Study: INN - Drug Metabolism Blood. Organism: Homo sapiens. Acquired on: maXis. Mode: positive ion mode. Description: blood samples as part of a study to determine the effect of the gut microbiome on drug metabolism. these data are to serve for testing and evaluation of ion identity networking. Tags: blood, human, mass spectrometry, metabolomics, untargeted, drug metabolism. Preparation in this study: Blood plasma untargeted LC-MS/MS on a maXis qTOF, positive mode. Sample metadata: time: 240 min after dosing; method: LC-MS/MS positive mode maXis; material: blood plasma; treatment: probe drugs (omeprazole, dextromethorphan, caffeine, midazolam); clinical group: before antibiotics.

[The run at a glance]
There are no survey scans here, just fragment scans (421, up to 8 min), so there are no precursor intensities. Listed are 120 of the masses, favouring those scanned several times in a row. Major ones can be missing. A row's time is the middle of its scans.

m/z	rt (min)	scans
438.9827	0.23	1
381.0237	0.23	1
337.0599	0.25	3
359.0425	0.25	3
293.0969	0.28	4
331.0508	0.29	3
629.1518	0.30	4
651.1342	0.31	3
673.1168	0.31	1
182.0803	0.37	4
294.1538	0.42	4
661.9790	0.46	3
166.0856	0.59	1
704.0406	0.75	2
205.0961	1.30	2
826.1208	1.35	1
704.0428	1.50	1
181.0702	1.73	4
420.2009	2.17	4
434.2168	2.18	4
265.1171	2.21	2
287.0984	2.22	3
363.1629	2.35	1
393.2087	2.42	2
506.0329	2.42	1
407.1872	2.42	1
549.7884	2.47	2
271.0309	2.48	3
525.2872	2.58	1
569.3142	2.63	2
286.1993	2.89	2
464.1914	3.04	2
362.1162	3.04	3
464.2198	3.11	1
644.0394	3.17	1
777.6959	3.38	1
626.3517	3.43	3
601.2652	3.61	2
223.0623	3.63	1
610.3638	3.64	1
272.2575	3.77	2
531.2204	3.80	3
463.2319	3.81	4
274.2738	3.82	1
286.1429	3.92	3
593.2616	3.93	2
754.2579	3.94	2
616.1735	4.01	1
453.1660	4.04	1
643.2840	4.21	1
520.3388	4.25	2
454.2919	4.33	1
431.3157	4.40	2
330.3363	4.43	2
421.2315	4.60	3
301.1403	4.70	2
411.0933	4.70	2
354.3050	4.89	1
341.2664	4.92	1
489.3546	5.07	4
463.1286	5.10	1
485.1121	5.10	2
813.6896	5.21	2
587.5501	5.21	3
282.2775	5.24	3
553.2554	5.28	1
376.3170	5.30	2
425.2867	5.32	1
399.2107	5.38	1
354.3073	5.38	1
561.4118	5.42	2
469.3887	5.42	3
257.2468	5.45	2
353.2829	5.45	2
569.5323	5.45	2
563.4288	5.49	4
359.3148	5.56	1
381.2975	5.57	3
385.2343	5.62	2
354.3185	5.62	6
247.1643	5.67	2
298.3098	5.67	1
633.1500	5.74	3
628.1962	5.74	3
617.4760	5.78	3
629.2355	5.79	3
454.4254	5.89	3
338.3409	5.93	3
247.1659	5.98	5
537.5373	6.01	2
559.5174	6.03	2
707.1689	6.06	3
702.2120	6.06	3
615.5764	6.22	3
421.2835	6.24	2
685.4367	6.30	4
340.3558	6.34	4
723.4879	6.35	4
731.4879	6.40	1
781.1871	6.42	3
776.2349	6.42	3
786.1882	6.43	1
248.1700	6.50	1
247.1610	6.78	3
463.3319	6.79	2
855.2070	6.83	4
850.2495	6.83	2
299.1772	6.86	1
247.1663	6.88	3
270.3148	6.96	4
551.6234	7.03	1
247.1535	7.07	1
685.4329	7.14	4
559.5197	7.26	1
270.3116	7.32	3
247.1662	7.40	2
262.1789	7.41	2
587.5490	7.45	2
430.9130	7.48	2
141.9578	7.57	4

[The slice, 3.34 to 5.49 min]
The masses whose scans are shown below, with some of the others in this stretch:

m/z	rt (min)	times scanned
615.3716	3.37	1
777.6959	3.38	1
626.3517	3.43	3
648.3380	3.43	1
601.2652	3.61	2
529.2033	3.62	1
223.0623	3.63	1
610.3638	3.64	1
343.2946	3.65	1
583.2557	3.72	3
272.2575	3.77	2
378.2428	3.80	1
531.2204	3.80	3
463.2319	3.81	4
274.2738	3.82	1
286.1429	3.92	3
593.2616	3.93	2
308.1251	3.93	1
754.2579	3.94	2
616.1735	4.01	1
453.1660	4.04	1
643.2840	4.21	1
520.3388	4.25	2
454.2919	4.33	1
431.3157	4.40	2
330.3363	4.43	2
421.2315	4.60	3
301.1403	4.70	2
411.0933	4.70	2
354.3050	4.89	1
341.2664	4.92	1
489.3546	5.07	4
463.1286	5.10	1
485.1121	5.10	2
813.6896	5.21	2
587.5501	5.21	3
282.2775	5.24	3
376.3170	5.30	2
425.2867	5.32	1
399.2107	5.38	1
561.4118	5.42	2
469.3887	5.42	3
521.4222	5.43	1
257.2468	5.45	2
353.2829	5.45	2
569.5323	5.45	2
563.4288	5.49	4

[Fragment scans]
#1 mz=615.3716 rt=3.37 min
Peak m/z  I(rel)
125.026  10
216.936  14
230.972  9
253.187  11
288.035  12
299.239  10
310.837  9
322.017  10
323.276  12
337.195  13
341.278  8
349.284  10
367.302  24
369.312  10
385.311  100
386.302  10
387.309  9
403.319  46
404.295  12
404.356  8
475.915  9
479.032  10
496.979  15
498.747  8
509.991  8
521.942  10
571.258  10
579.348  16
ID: Best ion formula, uncertain: C32H55O11+. This scan alone may not settle the call. Estimated probability 0.90.
Assigned peaks: 579.348: C32H51O9+ (2 H2O lost) | 403.319: C26H43O3+ | 385.311: C26H41O2+ | 369.312: C26H41O+ | 337.195: C26H25+ | 323.276: C24H35+ | 299.239: C21H31O+

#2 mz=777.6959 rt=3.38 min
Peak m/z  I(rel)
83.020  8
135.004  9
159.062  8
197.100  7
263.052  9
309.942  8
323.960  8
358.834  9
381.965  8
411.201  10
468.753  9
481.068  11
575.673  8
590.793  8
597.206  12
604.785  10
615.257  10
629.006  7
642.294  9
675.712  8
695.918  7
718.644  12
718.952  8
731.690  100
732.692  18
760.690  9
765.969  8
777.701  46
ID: Ion formula C47H94NaO6+; adduct and structure open. This scan alone may not settle the call. Estimated probability 0.90.
Assigned peaks: 777.701: C47H94NaO6+ (precursor) | 731.690: C46H92NaO4+ (CH2O2 lost) | 197.100: C7H17O6+ | 159.062: C5H12NaO4+

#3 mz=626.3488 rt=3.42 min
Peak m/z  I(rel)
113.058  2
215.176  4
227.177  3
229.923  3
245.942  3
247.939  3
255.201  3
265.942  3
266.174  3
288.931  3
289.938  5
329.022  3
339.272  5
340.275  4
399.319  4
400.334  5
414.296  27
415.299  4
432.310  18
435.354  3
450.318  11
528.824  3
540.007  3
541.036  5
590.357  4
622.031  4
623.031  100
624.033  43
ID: Likely formula C32H51NO11 ([M+H]+, ion C32H52NO11+). Much of the strong signal is not assigned to this ion.

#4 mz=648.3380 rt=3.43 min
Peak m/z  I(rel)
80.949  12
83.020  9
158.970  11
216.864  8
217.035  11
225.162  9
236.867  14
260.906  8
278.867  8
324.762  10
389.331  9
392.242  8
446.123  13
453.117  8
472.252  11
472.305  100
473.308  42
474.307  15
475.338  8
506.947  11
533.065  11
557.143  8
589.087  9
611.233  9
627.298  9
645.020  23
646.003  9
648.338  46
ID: Comes out with scan 3, and together they fit one molecule, C32H51NO11, as [M+H]+ there and [M+Na]+ here. So this ion is probably C32H51NNaO11+.
Assigned peaks: 648.338: C32H51NNaO11+ (precursor) | 217.035: C8H9O7+

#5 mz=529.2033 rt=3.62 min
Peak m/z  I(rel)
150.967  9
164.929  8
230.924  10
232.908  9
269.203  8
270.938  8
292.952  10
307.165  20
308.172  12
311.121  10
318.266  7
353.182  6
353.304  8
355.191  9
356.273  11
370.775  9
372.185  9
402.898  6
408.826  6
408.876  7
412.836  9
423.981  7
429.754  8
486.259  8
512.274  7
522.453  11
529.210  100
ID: Best ion formula, uncertain: C26H34NaO10+. This scan alone may not settle the call.

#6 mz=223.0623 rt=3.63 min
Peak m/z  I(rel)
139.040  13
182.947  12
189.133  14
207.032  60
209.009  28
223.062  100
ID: Likely siloxane background ion. This scan alone may not settle the call. Estimated probability 0.93.

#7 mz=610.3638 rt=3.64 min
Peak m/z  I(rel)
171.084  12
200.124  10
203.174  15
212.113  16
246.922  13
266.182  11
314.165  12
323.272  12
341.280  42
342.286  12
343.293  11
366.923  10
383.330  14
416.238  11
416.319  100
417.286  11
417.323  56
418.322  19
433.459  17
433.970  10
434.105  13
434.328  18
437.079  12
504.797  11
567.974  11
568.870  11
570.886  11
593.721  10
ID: Likely formula C32H51NO10 ([M+H]+, ion C32H52NO10+). This scan alone may not settle the call. Estimated probability 0.75.
Assigned peaks: 434.328: C26H44NO4+ | 417.323: C23H45O6+ | 417.286: C22H41O7+ | 416.319: C26H42NO3+ | 383.330: C27H43O+ | 323.272: C24H35+ | 212.113: C7H18NO6+
Candidates for C32H51NO10 [M+H]+, with the chance of each: CC(CCC(=O)NCC(=O)O)C1CCC2C3CCC4CC(OC5OC(C(=O)O)C(O)C(O)C5O)CCC4(C)C3CCC12C, p=35% | something else, p=65%

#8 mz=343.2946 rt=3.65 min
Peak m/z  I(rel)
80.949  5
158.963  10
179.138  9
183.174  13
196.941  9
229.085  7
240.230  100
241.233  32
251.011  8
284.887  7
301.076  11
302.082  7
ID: Ion formula C19H39N2O3+; adduct and structure open. This scan alone may not settle the call. Estimated probability 0.97.
Assigned peaks: 240.230: C15H30NO+ | 183.174: C12H23O+ | 179.138: C7H19N2O3+

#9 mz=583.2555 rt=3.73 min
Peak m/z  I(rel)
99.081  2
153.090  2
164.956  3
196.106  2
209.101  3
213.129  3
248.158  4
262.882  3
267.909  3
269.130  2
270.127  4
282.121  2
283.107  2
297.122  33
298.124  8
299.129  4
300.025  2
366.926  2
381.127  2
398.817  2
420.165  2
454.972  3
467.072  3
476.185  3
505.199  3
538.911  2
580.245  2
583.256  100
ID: Likely formula C33H34N4O6 ([M+H]+, ion C33H35N4O6+). This scan alone may not settle the call. Estimated probability 0.84.
Assigned peaks: 583.256: C33H35N4O6+ (precursor) | 381.127: C24H17N2O3+ | 213.129: C15H17O+ | 196.106: C9H14N3O2+ | 153.090: C9H13O2+ | 99.081: C6H11O+

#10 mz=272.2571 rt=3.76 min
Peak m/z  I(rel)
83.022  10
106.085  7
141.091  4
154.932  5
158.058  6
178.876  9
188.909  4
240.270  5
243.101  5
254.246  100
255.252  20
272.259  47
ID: Ion formula C16H34NO2+; adduct and structure open. This scan alone may not settle the call. Estimated probability 0.90.
Assigned peaks: 272.259: C16H34NO2+ (precursor) | 254.246: C16H32NO+ (H2O lost) | 141.091: C8H13O2+ | 106.085: C4H12NO2+
Candidates for C16H33NO2 [M+H]+, with the chance of each: 3-dehydrohexadecasphinganine, CCCCCCCCCCCCCC(=O)C(N)CO, p=14% | something else, p=86%

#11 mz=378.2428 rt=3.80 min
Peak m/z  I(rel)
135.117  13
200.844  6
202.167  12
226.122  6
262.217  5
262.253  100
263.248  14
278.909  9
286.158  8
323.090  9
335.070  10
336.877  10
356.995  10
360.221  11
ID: Ion formula C18H37NO5P+; adduct and structure open. This scan alone may not settle the call. Much of the strong signal is not assigned to this ion.

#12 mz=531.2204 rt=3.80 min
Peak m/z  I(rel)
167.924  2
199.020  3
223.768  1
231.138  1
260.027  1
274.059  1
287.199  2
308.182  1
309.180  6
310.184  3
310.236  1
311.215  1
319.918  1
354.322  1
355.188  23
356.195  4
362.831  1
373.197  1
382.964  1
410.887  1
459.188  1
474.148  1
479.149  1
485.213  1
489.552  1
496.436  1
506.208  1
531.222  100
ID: Likely formula C26H36O10 ([M+Na]+, ion C26H36NaO10+). Estimated probability 0.85.
Assigned peaks: 531.222: C26H36NaO10+ (precursor) | 485.213: C25H34NaO8+ (CH2O2 lost) | 355.188: C20H28NaO4+ | 309.180: C19H26NaO2+

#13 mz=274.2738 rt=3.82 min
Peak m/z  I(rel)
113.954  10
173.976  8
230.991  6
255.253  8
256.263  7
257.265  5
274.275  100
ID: Ion formula C16H36NO2+; adduct and structure open. This scan alone may not settle the call.

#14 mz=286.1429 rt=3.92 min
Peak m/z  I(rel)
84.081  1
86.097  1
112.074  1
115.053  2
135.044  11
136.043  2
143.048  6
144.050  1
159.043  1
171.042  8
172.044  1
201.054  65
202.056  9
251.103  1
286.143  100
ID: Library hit: Piperine; C17H19NO3; [M+H]+; O=C(C=CC=Cc1ccc2c(c1)OCO2)N1CCCCC1. Isomers are not excluded.
Assigned peaks: 286.143: C17H20NO3+ (precursor) | 201.054: C12H9O3+ (C5H11N lost) | 171.042: C11H7O2+ | 159.043: C10H7O2+ | 143.048: C10H7O+ | 135.044: C8H7O2+ | 115.053: C9H7+ | 112.074: C6H10NO+ | 86.097: C5H12N+ | 84.081: C5H10N+ tetrahydropyridinium (piperidine type)

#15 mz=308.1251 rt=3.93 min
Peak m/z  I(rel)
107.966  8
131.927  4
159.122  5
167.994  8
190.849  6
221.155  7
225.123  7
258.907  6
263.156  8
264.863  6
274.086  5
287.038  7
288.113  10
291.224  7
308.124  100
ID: Elutes with scan 14, and together they fit one molecule, C17H19NO3, as [M+H]+ there and [M+Na]+ here. The ion is then C17H19NNaO3+.

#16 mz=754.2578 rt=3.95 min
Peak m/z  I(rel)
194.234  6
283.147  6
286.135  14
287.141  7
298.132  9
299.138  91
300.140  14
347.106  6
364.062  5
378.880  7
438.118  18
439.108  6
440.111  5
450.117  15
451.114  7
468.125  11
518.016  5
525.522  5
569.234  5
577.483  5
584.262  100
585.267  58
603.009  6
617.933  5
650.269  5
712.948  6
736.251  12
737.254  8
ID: Precursor loses H2O to 736.251. Candidate ion formulas, none certain: C34H44NO18+ 0.29.

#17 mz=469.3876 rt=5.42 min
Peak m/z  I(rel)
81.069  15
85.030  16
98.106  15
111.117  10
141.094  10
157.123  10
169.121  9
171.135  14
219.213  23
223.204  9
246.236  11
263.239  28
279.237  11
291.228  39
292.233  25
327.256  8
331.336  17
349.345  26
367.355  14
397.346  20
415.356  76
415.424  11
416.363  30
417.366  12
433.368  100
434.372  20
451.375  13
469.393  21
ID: Best ion formula, uncertain: C28H53O5+. Estimated probability 0.55.
Assigned peaks: 469.393: C28H53O5+ (precursor) | 451.375: C28H51O4+ (H2O lost) | 433.368: C28H49O3+ (2 H2O lost) | 415.356: C28H47O2+ (3 H2O lost) | 397.346: C28H45O+ | 367.355: C24H47O2+ | 349.345: C24H45O+ | 331.336: C24H43+ | 327.256: C19H35O4+ | 263.239: C18H31O+ | 223.204: C15H27O+ | 219.213: C16H27+ | 169.121: C10H17O2+ | 157.123: C9H17O2+ | 111.117: C8H15+ | 81.069: C6H9+

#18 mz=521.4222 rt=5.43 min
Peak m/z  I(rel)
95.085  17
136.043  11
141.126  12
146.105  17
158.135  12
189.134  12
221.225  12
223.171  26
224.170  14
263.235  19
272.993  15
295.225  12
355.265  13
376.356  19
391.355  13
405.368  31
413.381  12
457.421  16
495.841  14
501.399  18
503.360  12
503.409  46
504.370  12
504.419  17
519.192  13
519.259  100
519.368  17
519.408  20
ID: Best ion formula, uncertain: C32H57O5+. This scan alone may not settle the call. Much of the strong signal is not assigned to this ion.

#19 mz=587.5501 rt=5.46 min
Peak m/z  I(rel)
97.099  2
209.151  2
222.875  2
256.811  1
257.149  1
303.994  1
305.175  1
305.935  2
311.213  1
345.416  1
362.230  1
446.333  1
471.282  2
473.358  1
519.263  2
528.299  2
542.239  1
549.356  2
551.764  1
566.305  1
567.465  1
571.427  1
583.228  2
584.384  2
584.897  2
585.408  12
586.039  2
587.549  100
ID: Ion formula C36H72N2NaO2+; adduct and structure open. This ion alone may not settle the call.

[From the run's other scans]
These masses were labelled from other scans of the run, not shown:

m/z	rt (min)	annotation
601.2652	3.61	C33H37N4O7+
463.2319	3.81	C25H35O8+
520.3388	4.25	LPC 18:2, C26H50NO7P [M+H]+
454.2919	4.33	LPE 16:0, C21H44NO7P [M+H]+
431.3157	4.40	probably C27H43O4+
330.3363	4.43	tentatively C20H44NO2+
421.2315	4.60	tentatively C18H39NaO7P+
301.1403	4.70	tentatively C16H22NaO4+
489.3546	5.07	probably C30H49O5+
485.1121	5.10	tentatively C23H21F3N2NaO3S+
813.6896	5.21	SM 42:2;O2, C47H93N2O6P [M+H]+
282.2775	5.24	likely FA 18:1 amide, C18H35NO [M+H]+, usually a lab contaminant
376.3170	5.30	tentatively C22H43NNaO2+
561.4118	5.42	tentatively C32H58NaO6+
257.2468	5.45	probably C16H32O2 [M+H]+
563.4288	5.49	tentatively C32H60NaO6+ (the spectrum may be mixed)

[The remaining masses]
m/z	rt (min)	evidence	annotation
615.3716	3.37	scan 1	tentatively C32H55O11+
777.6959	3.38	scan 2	probably C47H94NaO6+
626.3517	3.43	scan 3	probably C32H51NO11 [M+H]+ (the spectrum may be mixed)
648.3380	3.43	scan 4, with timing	probably [M+Na]+ of the molecule that gives 626.3517 (C32H51NO11)
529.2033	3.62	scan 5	tentatively C26H34NaO10+
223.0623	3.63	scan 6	probably a siloxane background ion
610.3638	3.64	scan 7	probably C32H51NO10 [M+H]+
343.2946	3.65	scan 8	probably C19H39N2O3+
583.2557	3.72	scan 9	probably C33H34N4O6 [M+H]+
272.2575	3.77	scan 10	probably C16H34NO2+
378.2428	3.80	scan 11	probably C18H37NO5P+ (the spectrum may be mixed)
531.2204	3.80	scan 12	probably C26H36O10 [M+Na]+
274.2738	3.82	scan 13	probably C16H36NO2+
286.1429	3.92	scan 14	putatively Piperine, C17H19NO3 [M+H]+
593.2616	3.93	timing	probably [2M+Na]+ of the molecule that gives 286.1429 (putatively Piperine)
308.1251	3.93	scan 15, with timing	probably [M+Na]+ of the molecule that gives 286.1429 (putatively Piperine)
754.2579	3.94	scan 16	unknown
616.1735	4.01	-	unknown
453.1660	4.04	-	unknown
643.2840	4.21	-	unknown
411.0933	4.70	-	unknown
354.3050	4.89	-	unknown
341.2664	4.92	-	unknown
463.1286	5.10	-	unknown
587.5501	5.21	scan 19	probably C36H72N2NaO2+
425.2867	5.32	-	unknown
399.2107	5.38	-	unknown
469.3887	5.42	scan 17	tentatively C28H53O5+
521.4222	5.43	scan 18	tentatively C32H57O5+ (the spectrum may be mixed)
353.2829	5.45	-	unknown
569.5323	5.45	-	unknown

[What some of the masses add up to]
- At 3.43 min, 2 masses probably come from one molecule, C32H51NO11: 626.3517 [M+H]+ and 648.3380 [M+Na]+.
- At 3.92 min, 3 masses probably come from one molecule, putatively Piperine (C17H19NO3): 286.1429 [M+H]+, 308.1251 [M+Na]+ and 593.2616 [2M+Na]+.